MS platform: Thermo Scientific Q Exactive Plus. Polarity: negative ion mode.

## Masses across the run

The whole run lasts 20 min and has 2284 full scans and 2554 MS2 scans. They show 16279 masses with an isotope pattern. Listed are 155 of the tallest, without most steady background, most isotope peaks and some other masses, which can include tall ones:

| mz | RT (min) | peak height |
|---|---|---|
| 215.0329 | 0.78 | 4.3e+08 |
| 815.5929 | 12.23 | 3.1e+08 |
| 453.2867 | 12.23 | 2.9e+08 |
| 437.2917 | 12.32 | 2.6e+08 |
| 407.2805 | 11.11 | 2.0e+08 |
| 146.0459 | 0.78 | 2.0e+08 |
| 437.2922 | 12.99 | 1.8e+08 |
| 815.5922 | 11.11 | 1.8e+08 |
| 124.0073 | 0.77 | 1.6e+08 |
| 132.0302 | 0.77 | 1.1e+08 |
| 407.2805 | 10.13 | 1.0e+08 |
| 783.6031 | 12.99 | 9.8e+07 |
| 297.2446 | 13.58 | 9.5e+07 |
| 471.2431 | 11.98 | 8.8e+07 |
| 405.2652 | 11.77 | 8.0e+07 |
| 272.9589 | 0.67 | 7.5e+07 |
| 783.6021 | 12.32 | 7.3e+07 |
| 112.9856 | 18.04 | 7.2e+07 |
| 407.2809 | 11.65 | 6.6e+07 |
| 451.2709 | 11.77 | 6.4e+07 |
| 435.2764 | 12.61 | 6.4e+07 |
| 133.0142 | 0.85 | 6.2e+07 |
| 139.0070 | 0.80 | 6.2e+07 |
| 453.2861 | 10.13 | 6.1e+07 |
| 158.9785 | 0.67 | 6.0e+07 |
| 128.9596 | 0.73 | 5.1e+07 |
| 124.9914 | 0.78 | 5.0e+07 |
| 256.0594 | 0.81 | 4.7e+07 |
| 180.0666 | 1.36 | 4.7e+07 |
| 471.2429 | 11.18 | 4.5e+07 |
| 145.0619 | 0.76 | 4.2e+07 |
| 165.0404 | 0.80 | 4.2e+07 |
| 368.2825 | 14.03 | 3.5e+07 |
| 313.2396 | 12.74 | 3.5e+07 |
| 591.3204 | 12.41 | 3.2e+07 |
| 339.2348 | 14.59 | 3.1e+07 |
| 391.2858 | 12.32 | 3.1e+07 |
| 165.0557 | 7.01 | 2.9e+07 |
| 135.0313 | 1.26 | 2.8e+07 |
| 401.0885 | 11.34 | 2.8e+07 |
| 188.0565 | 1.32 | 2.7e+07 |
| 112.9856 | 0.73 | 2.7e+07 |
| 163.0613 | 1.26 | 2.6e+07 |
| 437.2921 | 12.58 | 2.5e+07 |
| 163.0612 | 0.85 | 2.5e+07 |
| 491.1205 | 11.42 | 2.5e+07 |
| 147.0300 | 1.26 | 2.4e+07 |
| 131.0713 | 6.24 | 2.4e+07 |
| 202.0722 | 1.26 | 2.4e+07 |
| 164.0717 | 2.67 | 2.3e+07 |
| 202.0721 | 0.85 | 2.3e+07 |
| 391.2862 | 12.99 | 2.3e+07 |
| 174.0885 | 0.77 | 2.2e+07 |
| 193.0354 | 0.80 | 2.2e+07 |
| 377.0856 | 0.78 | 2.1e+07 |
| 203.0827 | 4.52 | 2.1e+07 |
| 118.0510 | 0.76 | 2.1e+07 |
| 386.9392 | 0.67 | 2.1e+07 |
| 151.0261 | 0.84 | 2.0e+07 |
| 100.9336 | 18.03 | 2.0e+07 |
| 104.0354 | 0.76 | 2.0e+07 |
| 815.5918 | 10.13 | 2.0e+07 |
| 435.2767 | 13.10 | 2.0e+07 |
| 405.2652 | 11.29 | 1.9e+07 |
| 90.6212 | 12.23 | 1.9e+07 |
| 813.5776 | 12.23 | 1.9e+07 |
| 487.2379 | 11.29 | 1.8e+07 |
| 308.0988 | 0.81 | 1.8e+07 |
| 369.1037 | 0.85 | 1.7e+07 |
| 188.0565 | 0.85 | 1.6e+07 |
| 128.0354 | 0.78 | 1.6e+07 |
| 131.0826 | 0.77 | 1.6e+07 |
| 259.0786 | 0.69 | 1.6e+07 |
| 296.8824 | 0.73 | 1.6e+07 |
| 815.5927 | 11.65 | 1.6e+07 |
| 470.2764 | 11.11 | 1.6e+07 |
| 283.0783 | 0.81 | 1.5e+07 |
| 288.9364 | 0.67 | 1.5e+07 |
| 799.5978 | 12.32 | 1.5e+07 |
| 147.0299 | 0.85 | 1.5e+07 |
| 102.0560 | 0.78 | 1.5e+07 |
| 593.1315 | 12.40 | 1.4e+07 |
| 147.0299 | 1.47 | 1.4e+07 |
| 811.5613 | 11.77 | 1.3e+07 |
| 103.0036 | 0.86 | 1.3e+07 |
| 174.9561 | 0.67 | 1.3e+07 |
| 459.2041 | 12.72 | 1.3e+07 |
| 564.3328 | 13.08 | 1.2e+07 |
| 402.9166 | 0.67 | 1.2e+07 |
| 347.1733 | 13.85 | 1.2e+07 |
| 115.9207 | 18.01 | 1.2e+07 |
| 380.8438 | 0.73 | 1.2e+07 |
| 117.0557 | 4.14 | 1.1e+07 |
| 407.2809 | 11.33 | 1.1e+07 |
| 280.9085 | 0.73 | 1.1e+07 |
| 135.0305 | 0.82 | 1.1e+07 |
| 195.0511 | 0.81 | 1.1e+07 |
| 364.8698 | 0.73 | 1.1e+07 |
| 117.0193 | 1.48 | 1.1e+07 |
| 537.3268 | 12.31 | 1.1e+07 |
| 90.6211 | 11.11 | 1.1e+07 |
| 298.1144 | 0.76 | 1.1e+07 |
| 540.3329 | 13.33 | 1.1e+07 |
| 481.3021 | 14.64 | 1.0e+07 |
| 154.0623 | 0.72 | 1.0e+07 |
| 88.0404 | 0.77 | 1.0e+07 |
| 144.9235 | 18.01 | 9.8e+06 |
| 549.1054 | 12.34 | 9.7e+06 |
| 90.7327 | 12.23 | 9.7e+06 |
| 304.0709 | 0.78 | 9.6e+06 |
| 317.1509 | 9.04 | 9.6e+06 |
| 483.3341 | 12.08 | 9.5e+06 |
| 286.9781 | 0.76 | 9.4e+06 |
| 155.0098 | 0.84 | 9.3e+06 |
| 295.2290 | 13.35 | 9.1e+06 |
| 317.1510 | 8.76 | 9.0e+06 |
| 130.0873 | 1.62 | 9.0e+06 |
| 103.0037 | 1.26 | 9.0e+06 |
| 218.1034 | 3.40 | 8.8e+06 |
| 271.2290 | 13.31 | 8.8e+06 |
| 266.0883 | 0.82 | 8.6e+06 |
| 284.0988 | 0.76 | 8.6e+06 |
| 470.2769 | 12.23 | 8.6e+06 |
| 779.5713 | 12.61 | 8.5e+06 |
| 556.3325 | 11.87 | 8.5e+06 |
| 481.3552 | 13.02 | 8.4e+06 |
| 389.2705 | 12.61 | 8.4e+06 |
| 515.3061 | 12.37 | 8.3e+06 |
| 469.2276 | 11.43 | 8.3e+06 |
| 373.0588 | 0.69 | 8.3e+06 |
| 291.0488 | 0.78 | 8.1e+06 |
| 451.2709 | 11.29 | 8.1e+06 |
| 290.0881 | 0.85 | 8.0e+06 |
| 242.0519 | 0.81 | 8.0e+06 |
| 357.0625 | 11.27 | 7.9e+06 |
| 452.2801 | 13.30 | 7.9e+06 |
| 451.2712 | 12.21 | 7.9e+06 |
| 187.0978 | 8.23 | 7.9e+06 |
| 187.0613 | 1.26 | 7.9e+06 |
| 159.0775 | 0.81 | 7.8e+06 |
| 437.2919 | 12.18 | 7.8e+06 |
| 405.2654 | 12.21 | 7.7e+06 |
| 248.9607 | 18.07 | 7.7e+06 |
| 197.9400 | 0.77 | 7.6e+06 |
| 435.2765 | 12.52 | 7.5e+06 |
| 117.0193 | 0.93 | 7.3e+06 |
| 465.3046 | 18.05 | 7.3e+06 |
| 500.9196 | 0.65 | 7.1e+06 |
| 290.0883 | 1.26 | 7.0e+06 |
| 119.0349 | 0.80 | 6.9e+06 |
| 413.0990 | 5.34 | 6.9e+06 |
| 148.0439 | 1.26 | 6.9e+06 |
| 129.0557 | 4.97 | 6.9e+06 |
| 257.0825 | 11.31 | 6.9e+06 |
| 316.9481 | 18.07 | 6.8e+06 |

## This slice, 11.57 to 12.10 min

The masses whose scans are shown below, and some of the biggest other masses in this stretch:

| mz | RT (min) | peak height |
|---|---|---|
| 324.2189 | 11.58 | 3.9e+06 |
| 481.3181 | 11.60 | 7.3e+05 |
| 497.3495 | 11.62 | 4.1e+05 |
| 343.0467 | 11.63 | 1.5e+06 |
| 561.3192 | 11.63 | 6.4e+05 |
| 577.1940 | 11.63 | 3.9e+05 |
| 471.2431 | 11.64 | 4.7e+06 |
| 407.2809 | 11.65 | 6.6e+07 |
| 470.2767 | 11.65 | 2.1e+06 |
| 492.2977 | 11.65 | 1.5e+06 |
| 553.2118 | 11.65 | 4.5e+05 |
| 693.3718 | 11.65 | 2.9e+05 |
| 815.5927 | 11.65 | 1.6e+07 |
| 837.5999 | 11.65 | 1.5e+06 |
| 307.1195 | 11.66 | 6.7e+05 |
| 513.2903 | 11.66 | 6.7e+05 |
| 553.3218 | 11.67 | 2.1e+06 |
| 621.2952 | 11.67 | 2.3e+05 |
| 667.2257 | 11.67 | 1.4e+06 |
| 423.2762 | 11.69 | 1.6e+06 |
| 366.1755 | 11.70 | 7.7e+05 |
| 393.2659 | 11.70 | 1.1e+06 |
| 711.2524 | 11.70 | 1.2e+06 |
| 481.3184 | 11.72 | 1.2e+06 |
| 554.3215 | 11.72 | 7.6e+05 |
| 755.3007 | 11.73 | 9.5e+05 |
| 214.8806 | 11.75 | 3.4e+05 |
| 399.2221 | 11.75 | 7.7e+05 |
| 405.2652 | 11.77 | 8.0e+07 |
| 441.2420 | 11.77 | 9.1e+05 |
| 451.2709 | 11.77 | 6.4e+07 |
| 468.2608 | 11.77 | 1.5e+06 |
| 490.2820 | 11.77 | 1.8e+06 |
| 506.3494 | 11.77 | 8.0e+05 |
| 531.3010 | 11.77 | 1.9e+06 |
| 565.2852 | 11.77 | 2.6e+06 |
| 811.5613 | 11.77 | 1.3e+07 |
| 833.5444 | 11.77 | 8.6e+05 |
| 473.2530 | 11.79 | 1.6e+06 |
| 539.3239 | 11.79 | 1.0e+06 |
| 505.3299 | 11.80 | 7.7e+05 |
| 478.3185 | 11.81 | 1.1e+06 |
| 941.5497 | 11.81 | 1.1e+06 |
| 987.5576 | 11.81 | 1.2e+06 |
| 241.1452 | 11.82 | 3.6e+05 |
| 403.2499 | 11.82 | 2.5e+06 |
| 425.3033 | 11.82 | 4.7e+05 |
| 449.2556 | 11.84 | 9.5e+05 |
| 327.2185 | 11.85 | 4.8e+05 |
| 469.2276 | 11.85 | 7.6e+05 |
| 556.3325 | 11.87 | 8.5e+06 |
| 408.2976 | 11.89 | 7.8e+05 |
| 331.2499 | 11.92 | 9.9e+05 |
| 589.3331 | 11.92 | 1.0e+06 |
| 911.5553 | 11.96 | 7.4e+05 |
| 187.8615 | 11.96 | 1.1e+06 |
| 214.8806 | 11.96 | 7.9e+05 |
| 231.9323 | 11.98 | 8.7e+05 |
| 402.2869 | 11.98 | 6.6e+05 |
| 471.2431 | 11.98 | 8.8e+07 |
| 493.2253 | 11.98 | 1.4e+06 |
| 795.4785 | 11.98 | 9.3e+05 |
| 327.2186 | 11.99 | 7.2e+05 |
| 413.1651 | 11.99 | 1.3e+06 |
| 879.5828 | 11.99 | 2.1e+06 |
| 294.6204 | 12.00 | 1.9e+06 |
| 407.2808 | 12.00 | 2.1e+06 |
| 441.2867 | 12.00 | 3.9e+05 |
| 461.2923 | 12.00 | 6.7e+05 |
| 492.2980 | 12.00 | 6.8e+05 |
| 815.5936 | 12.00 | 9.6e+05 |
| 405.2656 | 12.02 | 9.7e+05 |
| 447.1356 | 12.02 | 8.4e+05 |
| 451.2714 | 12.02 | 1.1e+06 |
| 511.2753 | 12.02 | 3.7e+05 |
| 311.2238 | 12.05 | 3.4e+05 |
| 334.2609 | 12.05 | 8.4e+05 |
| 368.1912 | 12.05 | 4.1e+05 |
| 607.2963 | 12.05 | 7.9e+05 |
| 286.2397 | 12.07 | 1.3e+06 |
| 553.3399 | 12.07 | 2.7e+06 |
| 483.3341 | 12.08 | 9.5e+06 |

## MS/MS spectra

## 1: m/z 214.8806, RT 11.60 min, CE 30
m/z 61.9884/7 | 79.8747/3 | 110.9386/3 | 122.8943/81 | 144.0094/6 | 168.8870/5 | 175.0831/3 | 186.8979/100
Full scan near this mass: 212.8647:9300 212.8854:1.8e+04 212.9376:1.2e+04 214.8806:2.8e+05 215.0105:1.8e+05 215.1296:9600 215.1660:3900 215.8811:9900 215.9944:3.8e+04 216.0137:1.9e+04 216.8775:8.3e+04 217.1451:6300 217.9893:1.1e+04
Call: Likely inorganic or metal-containing ion.

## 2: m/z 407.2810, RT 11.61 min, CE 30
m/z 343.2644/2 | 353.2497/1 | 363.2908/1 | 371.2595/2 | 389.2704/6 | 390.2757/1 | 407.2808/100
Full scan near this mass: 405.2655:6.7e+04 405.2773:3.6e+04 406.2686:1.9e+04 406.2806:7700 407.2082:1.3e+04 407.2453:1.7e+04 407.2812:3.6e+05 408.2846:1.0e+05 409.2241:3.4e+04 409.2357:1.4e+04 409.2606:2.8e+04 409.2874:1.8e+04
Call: The ion is C24H39O5-. Class: Steroids and steroid derivatives.
Fragment ions:
- 343.2644 = C23H35O2-
- 353.2497 = C24H33O2-
- 363.2908 = C23H39O3-
- 371.2595 = C24H35O3-
- 389.2704 = C24H37O4-
- 407.2808 = C24H39O5- (precursor)

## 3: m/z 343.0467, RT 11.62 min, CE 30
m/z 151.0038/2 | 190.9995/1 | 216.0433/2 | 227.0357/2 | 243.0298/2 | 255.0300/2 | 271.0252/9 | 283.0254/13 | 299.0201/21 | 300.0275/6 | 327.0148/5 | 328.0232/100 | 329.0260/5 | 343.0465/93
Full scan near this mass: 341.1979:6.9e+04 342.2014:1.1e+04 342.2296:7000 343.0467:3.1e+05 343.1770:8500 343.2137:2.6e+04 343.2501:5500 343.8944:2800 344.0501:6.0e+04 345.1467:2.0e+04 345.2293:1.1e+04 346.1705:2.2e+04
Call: The ion is C17H11O8-. Class: Flavonoids.

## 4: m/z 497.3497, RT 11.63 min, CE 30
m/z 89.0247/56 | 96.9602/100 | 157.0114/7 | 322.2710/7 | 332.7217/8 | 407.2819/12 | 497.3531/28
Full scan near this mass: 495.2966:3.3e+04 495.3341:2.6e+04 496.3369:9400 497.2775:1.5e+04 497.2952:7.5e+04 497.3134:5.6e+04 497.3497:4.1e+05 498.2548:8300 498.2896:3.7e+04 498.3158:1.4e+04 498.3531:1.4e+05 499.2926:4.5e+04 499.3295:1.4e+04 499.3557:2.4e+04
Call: Best ion formula, uncertain: C28H49O7-. A better scan would help confirm this.

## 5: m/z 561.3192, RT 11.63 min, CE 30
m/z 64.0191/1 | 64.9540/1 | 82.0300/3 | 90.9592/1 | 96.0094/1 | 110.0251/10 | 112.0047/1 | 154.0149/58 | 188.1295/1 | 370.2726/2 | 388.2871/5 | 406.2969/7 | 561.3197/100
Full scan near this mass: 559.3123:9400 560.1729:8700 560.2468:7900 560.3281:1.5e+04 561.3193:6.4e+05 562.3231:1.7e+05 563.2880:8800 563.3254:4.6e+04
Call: Likely formula C30H46N2O8 ([M-H]-, ion C30H45N2O8-). Class: Steroids and steroid derivatives.
Fragment ions:
- 82.0300 = C4H4NO-
- 110.0251 = C5H4NO2-
- 154.0149 = C6H4NO4-
- 388.2871 = C24H38NO3-
- 406.2969 = C24H40NO4-
- 561.3197 = C30H45N2O8- (precursor)

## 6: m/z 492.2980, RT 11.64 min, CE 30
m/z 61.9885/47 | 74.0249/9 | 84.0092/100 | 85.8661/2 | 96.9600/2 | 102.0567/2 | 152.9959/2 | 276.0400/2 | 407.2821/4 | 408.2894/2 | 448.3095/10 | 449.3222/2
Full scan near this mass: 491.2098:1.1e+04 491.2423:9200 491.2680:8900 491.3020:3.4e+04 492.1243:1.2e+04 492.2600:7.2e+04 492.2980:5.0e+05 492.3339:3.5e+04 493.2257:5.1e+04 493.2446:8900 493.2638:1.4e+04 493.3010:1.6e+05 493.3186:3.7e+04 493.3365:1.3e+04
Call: Unknown.

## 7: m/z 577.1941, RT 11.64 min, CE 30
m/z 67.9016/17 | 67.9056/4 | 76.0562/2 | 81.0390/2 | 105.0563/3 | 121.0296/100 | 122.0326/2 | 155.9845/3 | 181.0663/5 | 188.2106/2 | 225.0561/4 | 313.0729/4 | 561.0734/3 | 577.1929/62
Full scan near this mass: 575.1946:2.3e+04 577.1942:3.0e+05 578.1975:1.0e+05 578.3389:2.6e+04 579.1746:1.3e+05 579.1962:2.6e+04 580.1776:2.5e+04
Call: Best ion formula, uncertain: C28H33O13-.
Fragment ions:
- 121.0296 = C7H5O2-
- 181.0663 = C13H9O-
- 225.0561 = C14H9O3-
- 313.0729 = C17H13O6-
- 577.1929 = C28H33O13- (precursor)

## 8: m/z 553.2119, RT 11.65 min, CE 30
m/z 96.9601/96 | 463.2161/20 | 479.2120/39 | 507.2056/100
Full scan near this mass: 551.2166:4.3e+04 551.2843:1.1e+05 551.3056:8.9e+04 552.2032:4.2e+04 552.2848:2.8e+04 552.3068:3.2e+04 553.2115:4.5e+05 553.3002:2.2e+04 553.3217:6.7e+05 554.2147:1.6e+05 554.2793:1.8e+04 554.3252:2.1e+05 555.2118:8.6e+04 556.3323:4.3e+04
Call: Best ion formula, uncertain: C27H37O10S-. The spectrum may be mixed.
Fragment ions:
- 96.9601 = HO4S-
- 463.2161 = C25H35O6S-
- 479.2120 = C25H35O7S-
- 507.2056 = C26H35O8S-

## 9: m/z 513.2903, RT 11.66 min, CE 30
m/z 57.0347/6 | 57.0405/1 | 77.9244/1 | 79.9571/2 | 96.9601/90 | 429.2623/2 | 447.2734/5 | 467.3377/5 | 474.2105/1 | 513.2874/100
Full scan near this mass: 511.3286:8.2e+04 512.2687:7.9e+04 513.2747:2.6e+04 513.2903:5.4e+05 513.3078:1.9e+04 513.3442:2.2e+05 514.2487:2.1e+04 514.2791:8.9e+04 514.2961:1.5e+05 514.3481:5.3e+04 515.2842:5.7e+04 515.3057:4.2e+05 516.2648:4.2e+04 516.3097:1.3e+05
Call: Likely formula C27H46O7S ([M-H]-, ion C27H45O7S-). Class: Steroids and steroid derivatives.
Chance of each structure for C27H46O7S [M-H]-:
- CC(C)CCCC(C)C1CCC2C3=CC(OS(=O)(=O)O)C4(O)CC(O)CCC4(C)C3(O)CCC21C, p=6%
- eurysterol A sulfonic acid, CC(C)CCCC(C)C1CCC2C1(C)CCC1C23CC(O)C2(O)CC(OS(=O)(=O)O)CCC12CO3, p=6%
- CC(C)CC(O)CC(C)C1CCC2C3CC4OC45C(O)C(OS(=O)(=O)O)CCC5(C)C3CCC12C, p=3%
- other, p=85%
Fragment ions:
- 57.0347 = C3H5O-
- 96.9601 = HO4S-
- 447.2734 = C26H39O6-
- 513.2874 = C27H45O7S- (precursor)

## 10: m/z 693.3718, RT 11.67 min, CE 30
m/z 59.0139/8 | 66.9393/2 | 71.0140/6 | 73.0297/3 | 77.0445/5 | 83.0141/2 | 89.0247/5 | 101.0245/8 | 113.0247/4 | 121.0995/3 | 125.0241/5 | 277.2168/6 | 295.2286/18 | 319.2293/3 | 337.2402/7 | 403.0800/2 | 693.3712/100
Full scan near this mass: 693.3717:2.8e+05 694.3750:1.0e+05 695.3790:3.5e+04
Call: Best ion formula, uncertain: C33H57O15-.
Fragment ions:
- 59.0139 = C2H3O2-
- 71.0140 = C3H3O2-
- 73.0297 = C3H5O2-
- 83.0141 = C4H3O2-
- 89.0247 = C3H5O3-
- 101.0245 = C4H5O3-
- 113.0247 = C5H5O3-
- 125.0241 = C6H5O3-
- 277.2168 = C18H29O2-
- 295.2286 = C18H31O3-
- 693.3712 = C33H57O15- (precursor)

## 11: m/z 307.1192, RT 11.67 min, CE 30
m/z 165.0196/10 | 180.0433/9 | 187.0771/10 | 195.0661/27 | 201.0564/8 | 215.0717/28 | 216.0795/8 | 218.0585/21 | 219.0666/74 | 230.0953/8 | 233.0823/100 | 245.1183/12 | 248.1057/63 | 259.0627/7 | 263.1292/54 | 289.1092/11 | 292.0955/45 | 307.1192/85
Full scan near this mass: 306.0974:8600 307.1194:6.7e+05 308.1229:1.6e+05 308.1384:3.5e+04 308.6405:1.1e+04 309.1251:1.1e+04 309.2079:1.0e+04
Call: The ion is C16H19O6-.
Fragment ions:
- 165.0196 = C8H5O4-
- 187.0771 = C12H11O2-
- 195.0661 = C10H11O4-
- 201.0564 = C12H9O3-
- 215.0717 = C13H11O3-
- 218.0585 = C12H10O4-•
- 219.0666 = C12H11O4-
- 233.0823 = C13H13O4-
- 245.1183 = C15H17O3-
- 248.1057 = C14H16O4-•
- 263.1292 = C15H19O4-
- 289.1092 = C16H17O5-
- 292.0955 = C15H16O6-•
- 307.1192 = C16H19O6- (precursor)

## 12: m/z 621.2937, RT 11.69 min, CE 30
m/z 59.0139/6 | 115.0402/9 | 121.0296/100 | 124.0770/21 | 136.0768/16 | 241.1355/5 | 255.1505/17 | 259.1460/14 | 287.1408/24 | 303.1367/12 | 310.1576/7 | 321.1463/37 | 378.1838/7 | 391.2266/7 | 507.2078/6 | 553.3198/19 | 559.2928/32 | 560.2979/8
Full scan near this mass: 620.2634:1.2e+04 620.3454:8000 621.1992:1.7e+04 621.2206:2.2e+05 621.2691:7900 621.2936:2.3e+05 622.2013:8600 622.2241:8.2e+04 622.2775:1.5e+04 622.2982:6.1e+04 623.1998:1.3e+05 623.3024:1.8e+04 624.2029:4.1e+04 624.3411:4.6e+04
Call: Likely formula C33H42N4O8 ([M-H]-, ion C33H41N4O8-).
Fragment ions:
- 59.0139 = C2H3O2-
- 115.0402 = C5H7O3-
- 121.0296 = C7H5O2-
- 124.0770 = C7H10NO-
- 136.0768 = C8H10NO-
- 241.1355 = C15H17N2O-
- 255.1505 = C16H19N2O-
- 259.1460 = C15H19N2O2-
- 287.1408 = C16H19N2O3-
- 303.1367 = C19H17N3O-•
- 321.1463 = C16H21N2O5-
- 391.2266 = C26H31O3-
- 559.2928 = C32H39N4O5-

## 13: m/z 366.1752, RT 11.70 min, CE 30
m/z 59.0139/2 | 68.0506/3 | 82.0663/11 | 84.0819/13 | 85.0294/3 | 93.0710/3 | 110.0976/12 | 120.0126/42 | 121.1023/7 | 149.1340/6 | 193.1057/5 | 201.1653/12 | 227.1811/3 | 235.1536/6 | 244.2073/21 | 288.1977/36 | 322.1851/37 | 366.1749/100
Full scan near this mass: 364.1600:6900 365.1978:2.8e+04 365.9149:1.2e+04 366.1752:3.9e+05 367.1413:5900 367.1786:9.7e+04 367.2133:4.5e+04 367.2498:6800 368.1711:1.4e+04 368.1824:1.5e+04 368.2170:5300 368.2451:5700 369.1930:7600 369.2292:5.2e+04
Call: Likely formula C19H29NO4S ([M-H]-, ion C19H28NO4S-). Class: Carboxylic acids and derivatives.
Fragment ions:
- 59.0139 = C2H3O2-
- 68.0506 = C4H6N-
- 82.0663 = C5H8N-
- 84.0819 = C5H10N-
- 85.0294 = C4H5O2-
- 93.0710 = C7H9-
- 110.0976 = C7H12N-
- 120.0126 = C3H6NO2S-
- 121.1023 = C9H13-
- 149.1340 = C11H17-
- 193.1057 = C12H17S-
- 201.1653 = C15H21-
- 227.1811 = C17H23-
- 244.2073 = C17H26N-
- 288.1977 = C18H26NO2-
- 322.1851 = C18H28NO2S-
- 366.1749 = C19H28NO4S- (precursor)

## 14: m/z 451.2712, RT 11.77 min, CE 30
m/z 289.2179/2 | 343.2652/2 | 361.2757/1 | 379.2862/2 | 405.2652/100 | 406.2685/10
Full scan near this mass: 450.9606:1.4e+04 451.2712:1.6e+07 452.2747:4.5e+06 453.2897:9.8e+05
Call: The ion is C25H39O7-. Class: Steroids and steroid derivatives.
Fragment ions:
- 405.2652 = C24H37O5-

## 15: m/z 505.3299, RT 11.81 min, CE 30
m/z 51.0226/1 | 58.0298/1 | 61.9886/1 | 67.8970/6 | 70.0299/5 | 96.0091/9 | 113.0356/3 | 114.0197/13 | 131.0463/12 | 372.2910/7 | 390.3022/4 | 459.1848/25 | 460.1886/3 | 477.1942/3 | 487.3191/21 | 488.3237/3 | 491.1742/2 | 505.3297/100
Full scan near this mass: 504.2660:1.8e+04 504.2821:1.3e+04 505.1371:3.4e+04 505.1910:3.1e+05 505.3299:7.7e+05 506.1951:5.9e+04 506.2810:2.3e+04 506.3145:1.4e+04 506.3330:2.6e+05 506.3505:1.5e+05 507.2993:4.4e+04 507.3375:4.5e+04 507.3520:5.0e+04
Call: The ion is C28H45N2O6-. Class: Steroids and steroid derivatives.
Fragment ions:
- 58.0298 = C2H4NO-
- 70.0299 = C3H4NO-
- 96.0091 = C4H2NO2-
- 113.0356 = C4H5N2O2-
- 114.0197 = C4H4NO3-
- 131.0463 = C4H7N2O3-
- 372.2910 = C24H38NO2-
- 390.3022 = C24H40NO3-
- 487.3191 = C28H43N2O5-
- 505.3297 = C28H45N2O6- (precursor)

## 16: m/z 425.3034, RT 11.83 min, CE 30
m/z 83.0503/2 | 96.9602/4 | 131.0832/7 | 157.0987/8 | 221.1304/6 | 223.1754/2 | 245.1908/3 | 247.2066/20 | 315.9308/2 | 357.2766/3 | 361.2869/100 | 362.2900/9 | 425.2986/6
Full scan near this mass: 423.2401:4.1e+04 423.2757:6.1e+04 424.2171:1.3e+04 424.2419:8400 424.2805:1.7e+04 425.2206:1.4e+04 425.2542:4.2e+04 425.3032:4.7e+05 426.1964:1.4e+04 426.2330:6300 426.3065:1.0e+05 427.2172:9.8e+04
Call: Precursor loses CH2O2 + H2O to 361.2869. Candidate ion formulas, none certain: C23H41N2O5-, score 0.77. Under C23H41N2O5-: fragments: 361.2869 C22H37N2O2-, 247.2066 C17H27O-, 221.1304 C12H17N2O2-, 157.0987 C7H13N2O2-, 131.0832 C5H11N2O2-.

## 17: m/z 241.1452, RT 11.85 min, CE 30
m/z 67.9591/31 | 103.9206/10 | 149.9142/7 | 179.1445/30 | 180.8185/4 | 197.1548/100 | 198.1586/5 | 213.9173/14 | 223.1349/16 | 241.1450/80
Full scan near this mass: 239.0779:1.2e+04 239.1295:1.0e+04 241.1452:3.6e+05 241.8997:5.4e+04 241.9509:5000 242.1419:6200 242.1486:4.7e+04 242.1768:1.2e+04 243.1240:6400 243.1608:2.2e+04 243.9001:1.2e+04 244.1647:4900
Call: A weak lead: FA 13:2;O2, C13H22O4, [M-H]-.
Fragment ions:
- 179.1445 = C12H19O-
- 197.1548 = C12H21O2-
- 223.1349 = C13H19O3-
- 241.1450 = C13H21O4- (precursor)

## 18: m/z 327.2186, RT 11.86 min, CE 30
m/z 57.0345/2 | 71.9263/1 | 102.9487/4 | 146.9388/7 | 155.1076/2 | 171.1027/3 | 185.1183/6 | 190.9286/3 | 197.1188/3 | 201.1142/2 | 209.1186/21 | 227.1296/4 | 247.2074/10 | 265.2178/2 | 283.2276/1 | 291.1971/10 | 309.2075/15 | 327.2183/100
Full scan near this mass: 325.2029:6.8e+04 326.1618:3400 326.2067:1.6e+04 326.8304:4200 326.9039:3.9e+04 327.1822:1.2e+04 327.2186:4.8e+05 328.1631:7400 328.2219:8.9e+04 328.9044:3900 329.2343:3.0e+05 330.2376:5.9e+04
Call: Likely formula C18H32O5 ([M-H]-, ion C18H31O5-).
Chance of each structure for C18H32O5 [M-H]-:
- CCCCCC(O)C1C=CC(CCCCCCCC(=O)O)OO1, p=8%
- other, p=92%
Fragment ions:
- 57.0345 = C3H5O-
- 155.1076 = C9H15O2-
- 171.1027 = C9H15O3-
- 185.1183 = C10H17O3-
- 197.1188 = C11H17O3-
- 209.1186 = C12H17O3-
- 227.1296 = C12H19O4-
- 247.2074 = C17H27O-
- 265.2178 = C17H29O2-
- 283.2276 = C17H31O3-
- 291.1971 = C18H27O3-
- 309.2075 = C18H29O4-
- 327.2183 = C18H31O5- (precursor)

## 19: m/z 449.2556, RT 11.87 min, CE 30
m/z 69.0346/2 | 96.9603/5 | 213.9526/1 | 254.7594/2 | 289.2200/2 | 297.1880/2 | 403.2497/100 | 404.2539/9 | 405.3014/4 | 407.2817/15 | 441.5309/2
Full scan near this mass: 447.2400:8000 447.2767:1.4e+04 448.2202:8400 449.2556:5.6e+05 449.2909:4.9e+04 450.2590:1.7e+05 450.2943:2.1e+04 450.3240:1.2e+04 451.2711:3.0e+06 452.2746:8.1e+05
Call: The ion is C25H37O7-. Class: Steroids and steroid derivatives. Another ion of the same compound would help confirm this.
Fragment ions:
- 403.2497 = C24H35O5-

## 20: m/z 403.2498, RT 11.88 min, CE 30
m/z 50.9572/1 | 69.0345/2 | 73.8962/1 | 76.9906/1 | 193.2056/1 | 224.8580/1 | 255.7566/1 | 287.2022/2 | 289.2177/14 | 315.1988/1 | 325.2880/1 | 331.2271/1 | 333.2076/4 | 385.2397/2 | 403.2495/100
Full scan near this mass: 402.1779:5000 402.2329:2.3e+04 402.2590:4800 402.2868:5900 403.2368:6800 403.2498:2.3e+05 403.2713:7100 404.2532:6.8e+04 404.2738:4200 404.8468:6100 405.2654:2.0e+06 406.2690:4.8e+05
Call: The ion is C24H35O5-. Class: Steroids and steroid derivatives.
Fragment ions:
- 69.0345 = C4H5O-
- 287.2022 = C19H27O2-
- 289.2177 = C19H29O2-
- 331.2271 = C21H31O3-
- 333.2076 = C20H29O4-
- 385.2397 = C24H33O4-
- 403.2495 = C24H35O5- (precursor)

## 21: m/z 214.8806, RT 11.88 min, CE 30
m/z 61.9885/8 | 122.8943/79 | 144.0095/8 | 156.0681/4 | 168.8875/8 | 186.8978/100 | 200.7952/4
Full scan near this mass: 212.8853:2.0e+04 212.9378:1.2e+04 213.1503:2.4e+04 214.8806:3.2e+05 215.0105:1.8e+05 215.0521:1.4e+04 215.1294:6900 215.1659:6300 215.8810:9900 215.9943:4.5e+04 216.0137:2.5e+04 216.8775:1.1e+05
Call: Likely inorganic or metal-containing ion.

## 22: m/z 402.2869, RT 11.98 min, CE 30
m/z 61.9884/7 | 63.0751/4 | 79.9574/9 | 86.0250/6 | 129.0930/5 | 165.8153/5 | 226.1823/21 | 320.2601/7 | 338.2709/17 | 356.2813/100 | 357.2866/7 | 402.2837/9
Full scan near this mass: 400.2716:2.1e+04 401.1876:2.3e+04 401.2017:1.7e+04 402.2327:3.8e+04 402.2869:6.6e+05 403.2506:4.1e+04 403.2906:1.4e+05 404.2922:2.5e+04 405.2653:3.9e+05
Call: The ion is C21H40NO6-.
Fragment ions:
- 86.0250 = C3H4NO2-
- 129.0930 = C7H13O2-
- 320.2601 = C20H34NO2-
- 338.2709 = C20H36NO3-
- 356.2813 = C20H38NO4-
- 402.2837 = C21H40NO6- (precursor)

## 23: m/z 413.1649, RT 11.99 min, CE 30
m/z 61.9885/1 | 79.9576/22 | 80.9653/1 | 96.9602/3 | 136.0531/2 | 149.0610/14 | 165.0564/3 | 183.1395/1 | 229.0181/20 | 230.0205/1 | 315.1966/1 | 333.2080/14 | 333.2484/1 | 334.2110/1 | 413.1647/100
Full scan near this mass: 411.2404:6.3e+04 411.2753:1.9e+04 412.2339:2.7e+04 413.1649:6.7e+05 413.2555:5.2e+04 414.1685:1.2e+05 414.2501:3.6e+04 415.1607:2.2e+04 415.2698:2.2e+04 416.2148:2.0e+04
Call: The ion is C20H29O7S-.
Fragment ions:
- 96.9602 = HO4S-
- 149.0610 = C9H9O2-
- 165.0564 = C9H9O3-
- 183.1395 = C11H19O2-
- 229.0181 = C9H9O5S-
- 315.1966 = C20H27O3-
- 333.2080 = C20H29O4-
- 413.1647 = C20H29O7S- (precursor)

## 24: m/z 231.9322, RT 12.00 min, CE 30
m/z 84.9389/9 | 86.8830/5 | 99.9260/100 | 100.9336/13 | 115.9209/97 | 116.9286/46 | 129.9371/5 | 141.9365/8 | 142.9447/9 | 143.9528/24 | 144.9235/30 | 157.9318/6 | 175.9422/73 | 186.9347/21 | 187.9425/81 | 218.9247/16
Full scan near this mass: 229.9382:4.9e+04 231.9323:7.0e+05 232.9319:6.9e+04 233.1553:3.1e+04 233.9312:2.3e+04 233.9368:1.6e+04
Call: Likely inorganic or metal-containing ion.

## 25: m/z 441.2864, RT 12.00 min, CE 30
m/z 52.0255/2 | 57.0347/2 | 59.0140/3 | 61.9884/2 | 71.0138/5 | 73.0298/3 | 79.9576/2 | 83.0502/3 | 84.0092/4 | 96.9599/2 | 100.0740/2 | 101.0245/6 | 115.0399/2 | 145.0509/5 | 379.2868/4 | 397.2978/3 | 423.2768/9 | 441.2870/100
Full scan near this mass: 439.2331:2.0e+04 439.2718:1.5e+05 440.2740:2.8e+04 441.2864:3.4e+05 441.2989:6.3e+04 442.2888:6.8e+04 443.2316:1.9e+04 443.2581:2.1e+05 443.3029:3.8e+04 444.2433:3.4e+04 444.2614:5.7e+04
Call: The ion is C24H41O7-.
Fragment ions:
- 57.0347 = C3H5O-
- 59.0140 = C2H3O2-
- 71.0138 = C3H3O2-
- 73.0298 = C3H5O2-
- 83.0502 = C5H7O-
- 101.0245 = C4H5O3-
- 115.0399 = C5H7O3-
- 145.0509 = C6H9O4-
- 379.2868 = C23H39O4-
- 423.2768 = C24H39O6-
- 441.2870 = C24H41O7- (precursor)

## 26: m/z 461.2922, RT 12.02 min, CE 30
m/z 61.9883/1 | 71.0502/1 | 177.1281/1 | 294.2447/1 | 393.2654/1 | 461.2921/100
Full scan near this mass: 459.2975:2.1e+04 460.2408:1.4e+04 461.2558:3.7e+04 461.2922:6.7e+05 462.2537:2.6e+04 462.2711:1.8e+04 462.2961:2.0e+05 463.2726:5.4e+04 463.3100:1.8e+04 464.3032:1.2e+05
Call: Best ion formula, uncertain: C27H41O6-. A better scan would help confirm this.
Fragment ions:
- 71.0502 = C4H7O-
- 177.1281 = C12H17O-
- 393.2654 = C23H37O5-
- 461.2921 = C27H41O6- (precursor)

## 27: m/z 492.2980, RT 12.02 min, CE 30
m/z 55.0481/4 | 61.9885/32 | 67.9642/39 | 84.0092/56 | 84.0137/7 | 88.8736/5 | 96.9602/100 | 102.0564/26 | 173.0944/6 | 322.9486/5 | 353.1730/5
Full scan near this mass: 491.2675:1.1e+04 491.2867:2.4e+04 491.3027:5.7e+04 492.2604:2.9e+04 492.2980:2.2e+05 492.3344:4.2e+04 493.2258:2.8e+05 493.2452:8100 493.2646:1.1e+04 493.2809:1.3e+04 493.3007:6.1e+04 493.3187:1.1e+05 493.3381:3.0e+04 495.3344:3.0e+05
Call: Best ion formula, uncertain: C27H42NO7-. Another ion of the same compound would help confirm this.

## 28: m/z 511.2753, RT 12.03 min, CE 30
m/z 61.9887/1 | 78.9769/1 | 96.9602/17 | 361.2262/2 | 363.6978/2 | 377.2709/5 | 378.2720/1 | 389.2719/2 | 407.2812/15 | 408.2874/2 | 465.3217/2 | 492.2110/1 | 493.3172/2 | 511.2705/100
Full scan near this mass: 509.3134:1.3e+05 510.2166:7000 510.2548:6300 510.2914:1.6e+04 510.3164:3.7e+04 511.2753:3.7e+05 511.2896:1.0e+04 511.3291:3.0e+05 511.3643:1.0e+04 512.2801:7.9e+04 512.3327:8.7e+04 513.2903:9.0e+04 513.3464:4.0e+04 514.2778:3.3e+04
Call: Likely formula C27H44O7S ([M-H]-, ion C27H43O7S-). Class: Steroids and steroid derivatives.
Chance of each structure for C27H44O7S [M-H]-:
- eurysterol B sulfonic acid, CC(C)CC=CC(C)C1CCC2C1(C)CCC1C23CC(O)C2(O)CC(OS(=O)(=O)O)CCC12CO3, p=34%
- CC(C)C(O)C(=O)CC(C)C1CCC2C3CC(O)C4CC(OS(=O)(=O)O)CCC4(C)C3=CCC12C, p=11%
- CC(C)CC(=O)CC(C)(O)C1CCC2C3CC(O)C4CC(OS(=O)(=O)O)CCC4(C)C3=CCC21C, p=10%
- CC(C)CC1OC1C(C)C1CCC2C3=CCC4C(OS(=O)(=O)O)C(O)C(O)CC4(C)C3CCC21C, p=8%
- other, p=37%
Fragment ions:
- 96.9602 = HO4S-
- 377.2709 = C23H37O4-
- 407.2812 = C24H39O5-
- 511.2705 = C27H43O7S- (precursor)

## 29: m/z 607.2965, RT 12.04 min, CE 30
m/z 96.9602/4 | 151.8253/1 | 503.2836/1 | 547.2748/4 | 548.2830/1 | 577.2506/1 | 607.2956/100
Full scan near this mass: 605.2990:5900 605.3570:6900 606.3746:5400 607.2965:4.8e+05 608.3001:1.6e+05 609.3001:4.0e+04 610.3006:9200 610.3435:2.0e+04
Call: Precursor loses C2H4O2 to 547.2748. Candidate ion formulas, none certain: C33H43N4O5S-, score 0.14.

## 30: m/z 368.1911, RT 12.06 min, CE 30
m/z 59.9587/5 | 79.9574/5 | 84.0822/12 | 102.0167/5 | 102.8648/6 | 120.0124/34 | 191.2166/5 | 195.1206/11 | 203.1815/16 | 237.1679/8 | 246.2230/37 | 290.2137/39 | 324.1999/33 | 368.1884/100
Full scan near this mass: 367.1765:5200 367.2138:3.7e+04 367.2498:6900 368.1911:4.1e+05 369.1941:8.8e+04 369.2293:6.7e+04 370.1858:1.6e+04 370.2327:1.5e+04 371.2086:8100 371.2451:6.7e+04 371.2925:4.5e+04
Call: Likely formula C19H31NO4S ([M-H]-, ion C19H30NO4S-).
Chance of each structure for C19H31NO4S [M-H]-:
- CC(=CCCC(C)=CCNC(CS)C(=O)O)CCC=C(C)CC(=O)O, p=18%
- other, p=82%
Fragment ions:
- 84.0822 = C5H10N-
- 120.0124 = C3H6NO2S-
- 195.1206 = C12H19S-
- 237.1679 = C15H25S-
- 246.2230 = C17H28N-
- 290.2137 = C18H28NO2-
- 324.1999 = C18H30NO2S-
- 368.1884 = C19H30NO4S- (precursor)

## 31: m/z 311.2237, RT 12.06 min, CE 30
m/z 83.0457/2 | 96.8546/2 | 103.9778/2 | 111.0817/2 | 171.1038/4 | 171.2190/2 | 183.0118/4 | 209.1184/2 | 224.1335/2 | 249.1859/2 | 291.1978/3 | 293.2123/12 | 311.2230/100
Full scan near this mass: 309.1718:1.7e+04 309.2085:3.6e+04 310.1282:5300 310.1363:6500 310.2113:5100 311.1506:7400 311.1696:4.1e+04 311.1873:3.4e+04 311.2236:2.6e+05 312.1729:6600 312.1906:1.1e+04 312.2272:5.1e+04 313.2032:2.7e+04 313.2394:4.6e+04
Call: Likely formula C18H32O4 ([M-H]-, ion C18H31O4-).

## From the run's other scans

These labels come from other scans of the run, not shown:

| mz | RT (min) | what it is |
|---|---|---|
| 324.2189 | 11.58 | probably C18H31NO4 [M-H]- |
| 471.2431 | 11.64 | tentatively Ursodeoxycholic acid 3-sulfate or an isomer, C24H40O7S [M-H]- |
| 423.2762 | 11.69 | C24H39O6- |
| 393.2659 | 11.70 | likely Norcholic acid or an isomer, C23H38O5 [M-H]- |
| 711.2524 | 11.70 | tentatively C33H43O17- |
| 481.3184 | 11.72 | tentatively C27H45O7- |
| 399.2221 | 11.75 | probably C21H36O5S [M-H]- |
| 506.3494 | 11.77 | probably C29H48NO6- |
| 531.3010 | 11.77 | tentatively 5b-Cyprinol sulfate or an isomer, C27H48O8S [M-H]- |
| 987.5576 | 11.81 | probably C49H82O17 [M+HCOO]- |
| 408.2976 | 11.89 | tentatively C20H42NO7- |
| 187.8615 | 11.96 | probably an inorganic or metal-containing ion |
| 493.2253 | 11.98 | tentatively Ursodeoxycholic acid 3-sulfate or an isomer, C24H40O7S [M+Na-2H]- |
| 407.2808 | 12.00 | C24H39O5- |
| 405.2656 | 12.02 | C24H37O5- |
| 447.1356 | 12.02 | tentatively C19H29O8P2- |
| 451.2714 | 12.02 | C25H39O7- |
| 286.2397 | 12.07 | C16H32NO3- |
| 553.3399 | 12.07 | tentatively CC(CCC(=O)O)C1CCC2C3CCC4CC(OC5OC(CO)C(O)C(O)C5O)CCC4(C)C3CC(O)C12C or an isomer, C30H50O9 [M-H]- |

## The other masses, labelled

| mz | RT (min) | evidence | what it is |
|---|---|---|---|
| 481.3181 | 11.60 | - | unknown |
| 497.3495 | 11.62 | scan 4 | tentatively C28H49O7- |
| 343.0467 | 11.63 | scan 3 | C17H11O8- |
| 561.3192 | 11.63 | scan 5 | probably C30H46N2O8 [M-H]- |
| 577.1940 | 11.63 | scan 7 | tentatively C28H33O13- |
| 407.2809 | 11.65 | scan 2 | C24H39O5- |
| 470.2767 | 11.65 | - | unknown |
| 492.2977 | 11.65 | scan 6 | unknown |
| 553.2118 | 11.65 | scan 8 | tentatively C27H37O10S- (the spectrum may be mixed) |
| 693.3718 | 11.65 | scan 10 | tentatively C33H57O15- |
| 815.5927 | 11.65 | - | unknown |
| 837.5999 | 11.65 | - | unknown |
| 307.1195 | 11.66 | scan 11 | C16H19O6- |
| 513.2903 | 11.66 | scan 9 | probably C27H46O7S [M-H]- |
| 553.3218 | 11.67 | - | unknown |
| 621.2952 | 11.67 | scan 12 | probably C33H42N4O8 [M-H]- |
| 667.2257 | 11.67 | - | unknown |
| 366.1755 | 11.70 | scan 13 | probably C19H29NO4S [M-H]- |
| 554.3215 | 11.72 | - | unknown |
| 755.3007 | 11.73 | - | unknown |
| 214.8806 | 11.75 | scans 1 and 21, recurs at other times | probably an inorganic or metal-containing ion (perhaps background, or a peak's tail) |
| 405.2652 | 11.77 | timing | probably [M-H]- of the molecule that gives 451.2709 (C24H38O5) |
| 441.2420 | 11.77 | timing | probably [M+Cl]- of the molecule that gives 451.2709 (C24H38O5) |
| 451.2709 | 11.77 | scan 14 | C25H39O7-, which with 405.2652, 441.2420, 468.2608 and 473.2530 fits [M+HCOO]- of C24H38O5 |
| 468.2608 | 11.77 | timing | probably [M+NO3]- of the molecule that gives 451.2709 (C24H38O5) |
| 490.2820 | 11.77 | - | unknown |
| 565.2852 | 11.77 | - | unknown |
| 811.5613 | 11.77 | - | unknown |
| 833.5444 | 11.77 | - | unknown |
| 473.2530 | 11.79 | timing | probably [M-H+HCOONa]- of the molecule that gives 451.2709 (C24H38O5) |
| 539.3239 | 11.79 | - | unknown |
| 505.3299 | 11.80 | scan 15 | C28H45N2O6- |
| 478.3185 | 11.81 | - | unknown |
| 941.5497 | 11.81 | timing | probably [M-H]- of the molecule that gives 987.5576 (C49H82O17) |
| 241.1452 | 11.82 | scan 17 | tentatively FA 13:2;O2, C13H22O4 [M-H]- |
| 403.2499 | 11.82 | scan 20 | C24H35O5- |
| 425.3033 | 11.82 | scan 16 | unknown |
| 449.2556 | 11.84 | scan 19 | probably C25H37O7- |
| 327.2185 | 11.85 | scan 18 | probably C18H32O5 [M-H]- |
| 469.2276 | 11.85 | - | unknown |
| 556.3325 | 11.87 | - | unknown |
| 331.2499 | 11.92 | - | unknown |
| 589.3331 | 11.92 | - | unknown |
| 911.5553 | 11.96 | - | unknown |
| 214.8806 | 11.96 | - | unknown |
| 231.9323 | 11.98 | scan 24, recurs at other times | probably an inorganic or metal-containing ion (perhaps background, or a peak's tail) |
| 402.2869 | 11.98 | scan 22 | C21H40NO6- |
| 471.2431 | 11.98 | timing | probably [M-H]- of the molecule that gives 493.2253 (tentatively Ursodeoxycholic acid 3-sulfate or an isomer) |
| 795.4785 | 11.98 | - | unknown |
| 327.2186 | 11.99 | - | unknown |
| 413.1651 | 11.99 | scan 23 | C20H29O7S- |
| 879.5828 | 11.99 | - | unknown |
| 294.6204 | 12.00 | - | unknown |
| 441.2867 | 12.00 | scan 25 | C24H41O7- |
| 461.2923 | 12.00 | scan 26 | tentatively C27H41O6- |
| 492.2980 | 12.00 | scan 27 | tentatively C27H42NO7- |
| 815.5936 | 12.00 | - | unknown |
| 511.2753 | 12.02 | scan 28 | probably C27H44O7S [M-H]- |
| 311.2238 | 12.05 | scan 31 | probably C18H32O4 [M-H]- |
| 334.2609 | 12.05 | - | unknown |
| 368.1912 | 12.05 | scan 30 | probably C19H31NO4S [M-H]- |
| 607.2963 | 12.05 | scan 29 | unknown |
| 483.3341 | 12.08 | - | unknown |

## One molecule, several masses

- At 11.77 min, 5 masses probably come from one molecule, C24H38O5: 451.2709 [M+HCOO]-, 405.2652 [M-H]-, 441.2420 [M+Cl]-, 468.2608 [M+NO3]- and 473.2530 [M-H+HCOONa]-.
- At 11.81 min, 2 masses probably come from one molecule, C49H82O17: 987.5576 [M+HCOO]- and 941.5497 [M-H]-.
- At 11.98 min, 2 masses probably come from one molecule, tentatively Ursodeoxycholic acid 3-sulfate or an isomer (C24H40O7S): 493.2253 [M+Na-2H]- and 471.2431 [M-H]-.